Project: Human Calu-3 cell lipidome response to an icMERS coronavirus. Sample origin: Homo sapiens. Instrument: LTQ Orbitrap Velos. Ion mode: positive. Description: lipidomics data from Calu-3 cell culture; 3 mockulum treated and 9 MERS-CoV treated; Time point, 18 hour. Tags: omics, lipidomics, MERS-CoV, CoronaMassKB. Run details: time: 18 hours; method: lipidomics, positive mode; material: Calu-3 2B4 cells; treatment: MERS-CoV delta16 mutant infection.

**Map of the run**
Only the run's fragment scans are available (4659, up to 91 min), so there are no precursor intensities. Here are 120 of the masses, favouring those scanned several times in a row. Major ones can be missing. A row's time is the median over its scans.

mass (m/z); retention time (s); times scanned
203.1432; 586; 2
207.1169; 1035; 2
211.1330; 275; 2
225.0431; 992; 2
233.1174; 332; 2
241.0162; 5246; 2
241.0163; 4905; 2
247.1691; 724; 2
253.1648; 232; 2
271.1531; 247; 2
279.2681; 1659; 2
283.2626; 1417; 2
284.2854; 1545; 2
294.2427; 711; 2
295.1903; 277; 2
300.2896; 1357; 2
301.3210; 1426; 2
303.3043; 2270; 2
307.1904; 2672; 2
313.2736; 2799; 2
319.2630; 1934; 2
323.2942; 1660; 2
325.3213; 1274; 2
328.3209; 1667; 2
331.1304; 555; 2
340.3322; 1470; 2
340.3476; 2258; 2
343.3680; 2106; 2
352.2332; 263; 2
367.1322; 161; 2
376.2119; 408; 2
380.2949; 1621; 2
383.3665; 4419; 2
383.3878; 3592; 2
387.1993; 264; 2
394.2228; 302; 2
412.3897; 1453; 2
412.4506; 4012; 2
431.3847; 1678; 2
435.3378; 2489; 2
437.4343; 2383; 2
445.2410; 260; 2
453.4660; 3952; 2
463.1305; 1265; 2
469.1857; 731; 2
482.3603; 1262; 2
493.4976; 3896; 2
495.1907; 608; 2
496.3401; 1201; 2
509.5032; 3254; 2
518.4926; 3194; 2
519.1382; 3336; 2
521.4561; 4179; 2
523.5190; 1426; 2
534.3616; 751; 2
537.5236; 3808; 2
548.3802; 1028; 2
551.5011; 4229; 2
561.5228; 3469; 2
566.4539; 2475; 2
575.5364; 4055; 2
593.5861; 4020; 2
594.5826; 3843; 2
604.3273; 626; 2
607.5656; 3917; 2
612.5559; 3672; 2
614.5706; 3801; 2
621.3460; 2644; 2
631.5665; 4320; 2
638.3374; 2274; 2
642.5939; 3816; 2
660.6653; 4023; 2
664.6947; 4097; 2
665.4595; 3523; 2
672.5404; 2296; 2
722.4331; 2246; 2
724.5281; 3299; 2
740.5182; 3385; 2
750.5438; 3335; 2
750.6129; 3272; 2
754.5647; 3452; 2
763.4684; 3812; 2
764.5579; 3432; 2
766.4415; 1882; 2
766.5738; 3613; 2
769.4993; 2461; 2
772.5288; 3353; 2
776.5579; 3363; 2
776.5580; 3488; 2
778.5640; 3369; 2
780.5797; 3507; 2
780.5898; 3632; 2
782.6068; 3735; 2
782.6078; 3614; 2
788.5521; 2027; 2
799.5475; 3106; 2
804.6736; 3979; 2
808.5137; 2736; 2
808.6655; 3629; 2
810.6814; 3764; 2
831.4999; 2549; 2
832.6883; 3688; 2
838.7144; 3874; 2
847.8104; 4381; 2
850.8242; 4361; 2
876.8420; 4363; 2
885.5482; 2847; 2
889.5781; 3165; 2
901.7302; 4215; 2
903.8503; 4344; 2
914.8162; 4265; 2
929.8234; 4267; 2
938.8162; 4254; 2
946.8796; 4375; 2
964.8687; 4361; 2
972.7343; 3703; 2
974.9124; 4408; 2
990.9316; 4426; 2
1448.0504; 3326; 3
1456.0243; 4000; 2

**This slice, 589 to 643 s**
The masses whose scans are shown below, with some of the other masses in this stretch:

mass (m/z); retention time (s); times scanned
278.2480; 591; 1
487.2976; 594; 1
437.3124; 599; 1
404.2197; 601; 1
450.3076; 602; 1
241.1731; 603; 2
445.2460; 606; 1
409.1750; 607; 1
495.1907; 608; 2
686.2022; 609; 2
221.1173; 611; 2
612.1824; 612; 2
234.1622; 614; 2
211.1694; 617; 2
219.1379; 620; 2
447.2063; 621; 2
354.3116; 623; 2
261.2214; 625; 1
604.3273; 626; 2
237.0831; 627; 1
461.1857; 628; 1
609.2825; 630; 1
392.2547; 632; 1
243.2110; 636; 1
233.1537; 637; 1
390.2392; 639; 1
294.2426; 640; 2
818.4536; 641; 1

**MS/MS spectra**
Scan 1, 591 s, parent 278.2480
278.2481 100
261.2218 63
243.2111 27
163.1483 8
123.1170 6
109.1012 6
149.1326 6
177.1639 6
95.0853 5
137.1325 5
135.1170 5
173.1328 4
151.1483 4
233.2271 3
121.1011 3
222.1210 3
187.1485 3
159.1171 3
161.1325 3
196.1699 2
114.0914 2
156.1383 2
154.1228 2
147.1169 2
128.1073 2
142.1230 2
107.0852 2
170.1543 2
Composition C18H32NO+; not identified further. (p = 0.99).
Assigned peaks:
  95.0853: C7H11+
  109.1012: C8H13+
  121.1011: C9H13+
  123.1170: C9H15+
  135.1170: C10H15+
  137.1325: C10H17+
  149.1326: C11H17+
  151.1483: C11H19+
  161.1325: C12H17+
  163.1483: C12H19+
  177.1639: C13H21+
  233.2271: C17H29+ (loss of CH3NO)
  243.2111: C18H27+ (loss of H2O + NH3)
  261.2218: C18H29O+ (loss of NH3)
  278.2481: C18H32NO+ precursor

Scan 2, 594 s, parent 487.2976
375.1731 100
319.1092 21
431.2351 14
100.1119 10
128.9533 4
[M+H]+ of C29H43O4P; best candidate, uncertain: CC(C)(C)c1cc2c(c(C(C)(C)C)c1)OP(=O)(O)Oc1c(cc(C(C)(C)C)cc1C(C)(C)C)C2. (p = 0.51).
Assigned peaks:
  319.1092: C17H20O4P+
  375.1731: C21H28O4P+
  431.2351: C25H36O4P+ (loss of C4H8)
Ranked candidates for C29H43O4P [M+H]+:
  CC(C)(C)c1cc2c(c(C(C)(C)C)c1)OP(=O)(O)Oc1c(cc(C(C)(C)C)cc1C(C)(C)C)C2 (51%)
  CC(C)(C)c1ccc2c(C(C)(C)C)c1Cc1c(C(C)(C)C)ccc(c1C(C)(C)C)OP(=O)(O)O2 (4%)
  COP1(=O)Oc2c(cc(C(C)(C)C)cc2C(C)(C)C)-c2cc(C(C)(C)C)cc(C(C)(C)C)c2O1 (4%)
  CC(C)(C)c1cc2c(c(C(C)(C)C)c1)Cc1c(cc(C(C)(C)C)cc1C(C)(C)C)OP(=O)(O)O2 (4%)
  something else (37%)

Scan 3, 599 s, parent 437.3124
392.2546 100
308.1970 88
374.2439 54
Ion formula probably C23H41N4O4+. (p = 0.54).
Assigned peaks:
  308.1970: C16H26N3O3+
  374.2439: C21H32N3O3+
  392.2546: C21H34N3O4+ (loss of C2H7N)

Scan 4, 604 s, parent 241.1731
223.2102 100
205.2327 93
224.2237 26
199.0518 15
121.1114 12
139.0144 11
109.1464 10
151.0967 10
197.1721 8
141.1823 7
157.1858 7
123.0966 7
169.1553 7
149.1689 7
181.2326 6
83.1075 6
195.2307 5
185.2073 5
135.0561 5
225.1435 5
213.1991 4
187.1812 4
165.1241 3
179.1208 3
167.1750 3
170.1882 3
Composition C13H25N2S+; not identified further. A better scan would help confirm this. Some main peaks are unassigned, so the spectrum may be mixed.

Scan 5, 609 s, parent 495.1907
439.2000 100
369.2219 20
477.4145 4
No annotation.

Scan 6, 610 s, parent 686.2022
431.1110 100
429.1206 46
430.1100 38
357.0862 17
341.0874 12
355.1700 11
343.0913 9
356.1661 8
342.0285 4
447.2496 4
Reads as siloxane background ion. A better scan would help confirm this. (p = 0.93)

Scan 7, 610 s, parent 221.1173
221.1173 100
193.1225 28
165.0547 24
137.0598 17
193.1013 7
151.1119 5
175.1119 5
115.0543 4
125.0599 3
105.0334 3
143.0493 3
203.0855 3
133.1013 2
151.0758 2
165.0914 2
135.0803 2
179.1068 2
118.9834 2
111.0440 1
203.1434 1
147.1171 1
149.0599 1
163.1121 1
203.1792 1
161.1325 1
Composition C13H17O3+; not identified further. (p = 1.00).
Assigned peaks:
  105.0334: C7H5O+
  111.0440: C6H7O2+
  115.0543: C9H7+
  125.0599: C7H9O2+ (loss of C6H8O)
  133.1013: C10H13+ (loss of C3H4O3)
  135.0803: C9H11O+ (loss of C4H6O2)
  137.0598: C8H9O2+ (loss of C5H8O)
  143.0493: C10H7O+
  147.1171: C11H15+ (loss of C2H2O3)
  149.0599: C9H9O2+ (loss of C4H8O)
  151.0758: C9H11O2+ (loss of C4H6O)
  151.1119: C10H15O+ (loss of C3H2O2)
  163.1121: C11H15O+ (loss of C2H2O2)
  165.0547: C9H9O3+ (loss of C4H8)
  165.0914: C10H13O2+ (loss of C3H4O)
  175.1119: C12H15O+ (loss of CH2O2)
  179.1068: C11H15O2+ (loss of C2H2O)
  193.1225: C12H17O2+ (loss of CO)
  221.1173: C13H17O3+ precursor

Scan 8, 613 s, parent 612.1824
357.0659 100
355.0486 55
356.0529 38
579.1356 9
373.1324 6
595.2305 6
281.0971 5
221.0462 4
Tentative formulas, best first: C29H30N3O12+, score 0.11.

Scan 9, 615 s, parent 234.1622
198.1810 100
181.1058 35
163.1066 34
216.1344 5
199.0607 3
Ion formula probably C12H25ClNO+. A better scan would help confirm this. Some main peaks are unassigned, so the spectrum may be mixed.

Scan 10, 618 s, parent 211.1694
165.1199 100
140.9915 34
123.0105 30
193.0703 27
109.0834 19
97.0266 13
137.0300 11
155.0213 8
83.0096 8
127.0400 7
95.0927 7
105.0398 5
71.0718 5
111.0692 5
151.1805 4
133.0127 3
Composition C13H23O2+; not identified further. A better scan would help confirm this. Some main peaks are unassigned, so the spectrum may be mixed.

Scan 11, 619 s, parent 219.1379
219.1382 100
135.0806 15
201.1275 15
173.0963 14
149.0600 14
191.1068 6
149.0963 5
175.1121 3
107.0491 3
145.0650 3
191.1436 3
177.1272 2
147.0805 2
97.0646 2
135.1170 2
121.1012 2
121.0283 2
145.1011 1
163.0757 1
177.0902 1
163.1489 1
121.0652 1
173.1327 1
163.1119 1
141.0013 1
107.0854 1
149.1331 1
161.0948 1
Composition C14H19O2+; not identified further. (p = 0.99).
Assigned peaks:
  97.0646: C6H9O+
  107.0491: C7H7O+
  107.0854: C8H11+
  121.0283: C7H5O2+ (loss of C7H14)
  121.0652: C8H9O+ (loss of C6H10O)
  121.1012: C9H13+ (loss of C5H6O2)
  135.0806: C9H11O+ (loss of C5H8O)
  135.1170: C10H15+ (loss of C4H4O2)
  145.0650: C10H9O+ (loss of C4H10O)
  145.1011: C11H13+ (loss of C3H6O2)
  147.0805: C10H11O+ (loss of C4H8O)
  149.0600: C9H9O2+ (loss of C5H10)
  149.0963: C10H13O+ (loss of C4H6O)
  149.1331: C11H17+ (loss of C3H2O2)
  163.0757: C10H11O2+ (loss of C4H8)
  163.1119: C11H15O+ (loss of C3H4O)
  163.1489: C12H19+ (loss of C2O2)
  173.0963: C12H13O+ (loss of C2H6O)
  173.1327: C13H17+ (loss of CH2O2)
  175.1121: C12H15O+ (loss of C2H4O)
  177.0902: C11H13O2+ (loss of C3H6)
  177.1272: C12H17O+ (loss of C2H2O)
  191.1068: C12H15O2+ (loss of C2H4)
  191.1436: C13H19O+ (loss of CO)
  201.1275: C14H17O+ (loss of H2O)
  219.1382: C14H19O2+ precursor

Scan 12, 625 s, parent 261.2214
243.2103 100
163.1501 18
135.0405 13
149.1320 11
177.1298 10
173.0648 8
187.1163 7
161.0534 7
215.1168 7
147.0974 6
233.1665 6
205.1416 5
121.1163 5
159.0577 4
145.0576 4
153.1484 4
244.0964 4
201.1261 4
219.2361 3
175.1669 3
Ion formula probably C18H29O+. (p = 0.80).
Assigned peaks:
  149.1320: C11H17+
  243.2103: C18H27+ (loss of H2O)
Ranked candidates:
  CC12CCC3C4CCC(O)CC4CCC3C1CCC2O as [M+H-H2O]+ (15%)
  CC(=O)C1=CC=C2C(C1C)C(C)(C)C(C)CC2(C)C as [M+H]+ (4%)
  something else (81%)

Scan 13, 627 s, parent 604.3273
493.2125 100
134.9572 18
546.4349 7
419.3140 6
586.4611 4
Composition C36H46NO7+; not identified further. A better scan would help confirm this.

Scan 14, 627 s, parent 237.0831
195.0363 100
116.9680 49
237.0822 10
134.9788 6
Reads as inorganic or metal-containing ion. (p = 0.93)

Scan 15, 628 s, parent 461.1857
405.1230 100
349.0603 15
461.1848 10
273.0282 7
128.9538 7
Neutral losses: C4H8 to 405.1230.

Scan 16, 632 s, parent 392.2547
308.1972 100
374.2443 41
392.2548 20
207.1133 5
Ion C21H34N3O4+, likely [M+H]+ of C21H33N3O4; structure open. (p = 0.99).
Assigned peaks:
  207.1133: C11H15N2O2+
  308.1972: C16H26N3O3+ (loss of C5H8O)
  374.2443: C21H32N3O3+ (loss of H2O)
  392.2548: C21H34N3O4+ precursor
Ranked candidates for C21H33N3O4 [M+H]+:
  CC(C)(C)C(=O)Nc1cc(NC(=O)C(C)(C)C)c(O)c(NC(=O)C(C)(C)C)c1 (in silico) (4%)
  CC(C)CC(=O)Nc1cc(NC(=O)CC(C)C)c(O)c(NC(=O)CC(C)C)c1 (in silico) (4%)
  CCCCC(=O)Nc1cc(NC(=O)CCCC)c(O)c(NC(=O)CCCC)c1 (in silico) (3%)
  something else (89%)

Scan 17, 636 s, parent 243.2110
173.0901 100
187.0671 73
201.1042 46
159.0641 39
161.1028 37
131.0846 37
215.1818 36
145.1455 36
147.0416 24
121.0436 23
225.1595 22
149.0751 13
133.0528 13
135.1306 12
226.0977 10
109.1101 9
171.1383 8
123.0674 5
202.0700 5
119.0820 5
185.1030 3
Ion formula probably C18H27+. A better scan would help confirm this. Some main peaks are unassigned, so the spectrum may be mixed.

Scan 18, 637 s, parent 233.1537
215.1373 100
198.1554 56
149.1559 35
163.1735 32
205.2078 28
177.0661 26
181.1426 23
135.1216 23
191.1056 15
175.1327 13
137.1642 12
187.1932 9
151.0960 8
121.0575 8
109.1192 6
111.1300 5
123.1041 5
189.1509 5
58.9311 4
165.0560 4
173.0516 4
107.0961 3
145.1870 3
Composition C15H21O2+; not identified further. A better scan would help confirm this. Some main peaks are unassigned, so the spectrum may be mixed.

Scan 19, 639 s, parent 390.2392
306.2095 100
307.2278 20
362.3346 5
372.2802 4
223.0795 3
Ion formula probably C21H32N3O4+. A better scan would help confirm this.

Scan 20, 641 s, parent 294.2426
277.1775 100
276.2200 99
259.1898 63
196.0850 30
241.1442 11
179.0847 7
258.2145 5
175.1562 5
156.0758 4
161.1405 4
Ion formula probably C18H32NO2+. A better scan would help confirm this. Some main peaks are unassigned, so the spectrum may be mixed.

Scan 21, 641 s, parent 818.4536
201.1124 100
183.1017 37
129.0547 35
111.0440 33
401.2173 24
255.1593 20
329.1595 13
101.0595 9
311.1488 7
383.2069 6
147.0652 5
[M+NH4]+ of C40H64O16; best candidate, uncertain: O=C1CCCCC(=O)OCCCCOC(=O)CCCCC(=O)OCCCCOC(=O)CCCCC(=O)OCCCCOC(=O)CCCCC(=O)OCCCCO1. (p = 0.61).
Assigned peaks:
  101.0595: C5H9O2+
  111.0440: C6H7O2+
  129.0547: C6H9O3+
  147.0652: C6H11O4+
  183.1017: C10H15O3+
  201.1124: C10H17O4+
  255.1593: C14H23O4+
  311.1488: C16H23O6+
  329.1595: C16H25O7+
  383.2069: C20H31O7+
  401.2173: C20H33O8+
Ranked candidates for C40H64O16 [M+NH4]+:
  O=C1CCCCC(=O)OCCCCOC(=O)CCCCC(=O)OCCCCOC(=O)CCCCC(=O)OCCCCOC(=O)CCCCC(=O)OCCCCO1 (61%)
  something else (39%)

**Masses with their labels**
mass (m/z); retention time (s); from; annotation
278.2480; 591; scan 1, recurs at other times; C18H32NO+ (perhaps background, or a peak's tail)
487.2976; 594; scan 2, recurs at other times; tentatively CC(C)(C)c1cc2c(c(C(C)(C)C)c1)OP(=O)(O)Oc1c(cc(C(C)(C)C)cc1C(C)(C)C)C2, C29H43O4P [M+H]+, usually a lab contaminant (perhaps background, or a peak's tail)
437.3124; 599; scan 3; tentatively C23H41N4O4+
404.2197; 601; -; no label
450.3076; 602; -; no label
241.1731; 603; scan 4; probably C13H25N2S+ (the spectrum may be mixed)
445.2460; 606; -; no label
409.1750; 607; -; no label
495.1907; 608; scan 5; no label
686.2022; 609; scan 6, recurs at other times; probably a siloxane background ion (perhaps background, or a peak's tail)
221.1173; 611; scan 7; C13H17O3+
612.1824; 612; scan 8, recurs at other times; no label (perhaps background, or a peak's tail)
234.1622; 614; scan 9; tentatively C12H25ClNO+ (the spectrum may be mixed)
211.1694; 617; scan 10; probably C13H23O2+ (the spectrum may be mixed)
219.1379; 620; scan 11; C14H19O2+
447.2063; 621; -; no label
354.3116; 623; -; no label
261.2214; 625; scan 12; tentatively C18H29O+
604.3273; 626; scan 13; probably C36H46NO7+
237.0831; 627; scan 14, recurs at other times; probably an inorganic or metal-containing ion (perhaps background, or a peak's tail)
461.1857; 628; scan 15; no label
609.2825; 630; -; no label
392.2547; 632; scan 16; probably C21H33N3O4 [M+H]+
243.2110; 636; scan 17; tentatively C18H27+ (the spectrum may be mixed)
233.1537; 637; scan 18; probably C15H21O2+ (the spectrum may be mixed)
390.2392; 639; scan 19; tentatively C21H32N3O4+
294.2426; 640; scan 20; tentatively C18H32NO2+ (the spectrum may be mixed)
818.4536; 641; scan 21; tentatively O=C1CCCCC(=O)OCCCCOC(=O)CCCCC(=O)OCCCCOC(=O)CCCCC(=O)OCCCCOC(=O)CCCCC(=O)OCCCCO1, C40H64O16 [M+NH4]+, usually a lab contaminant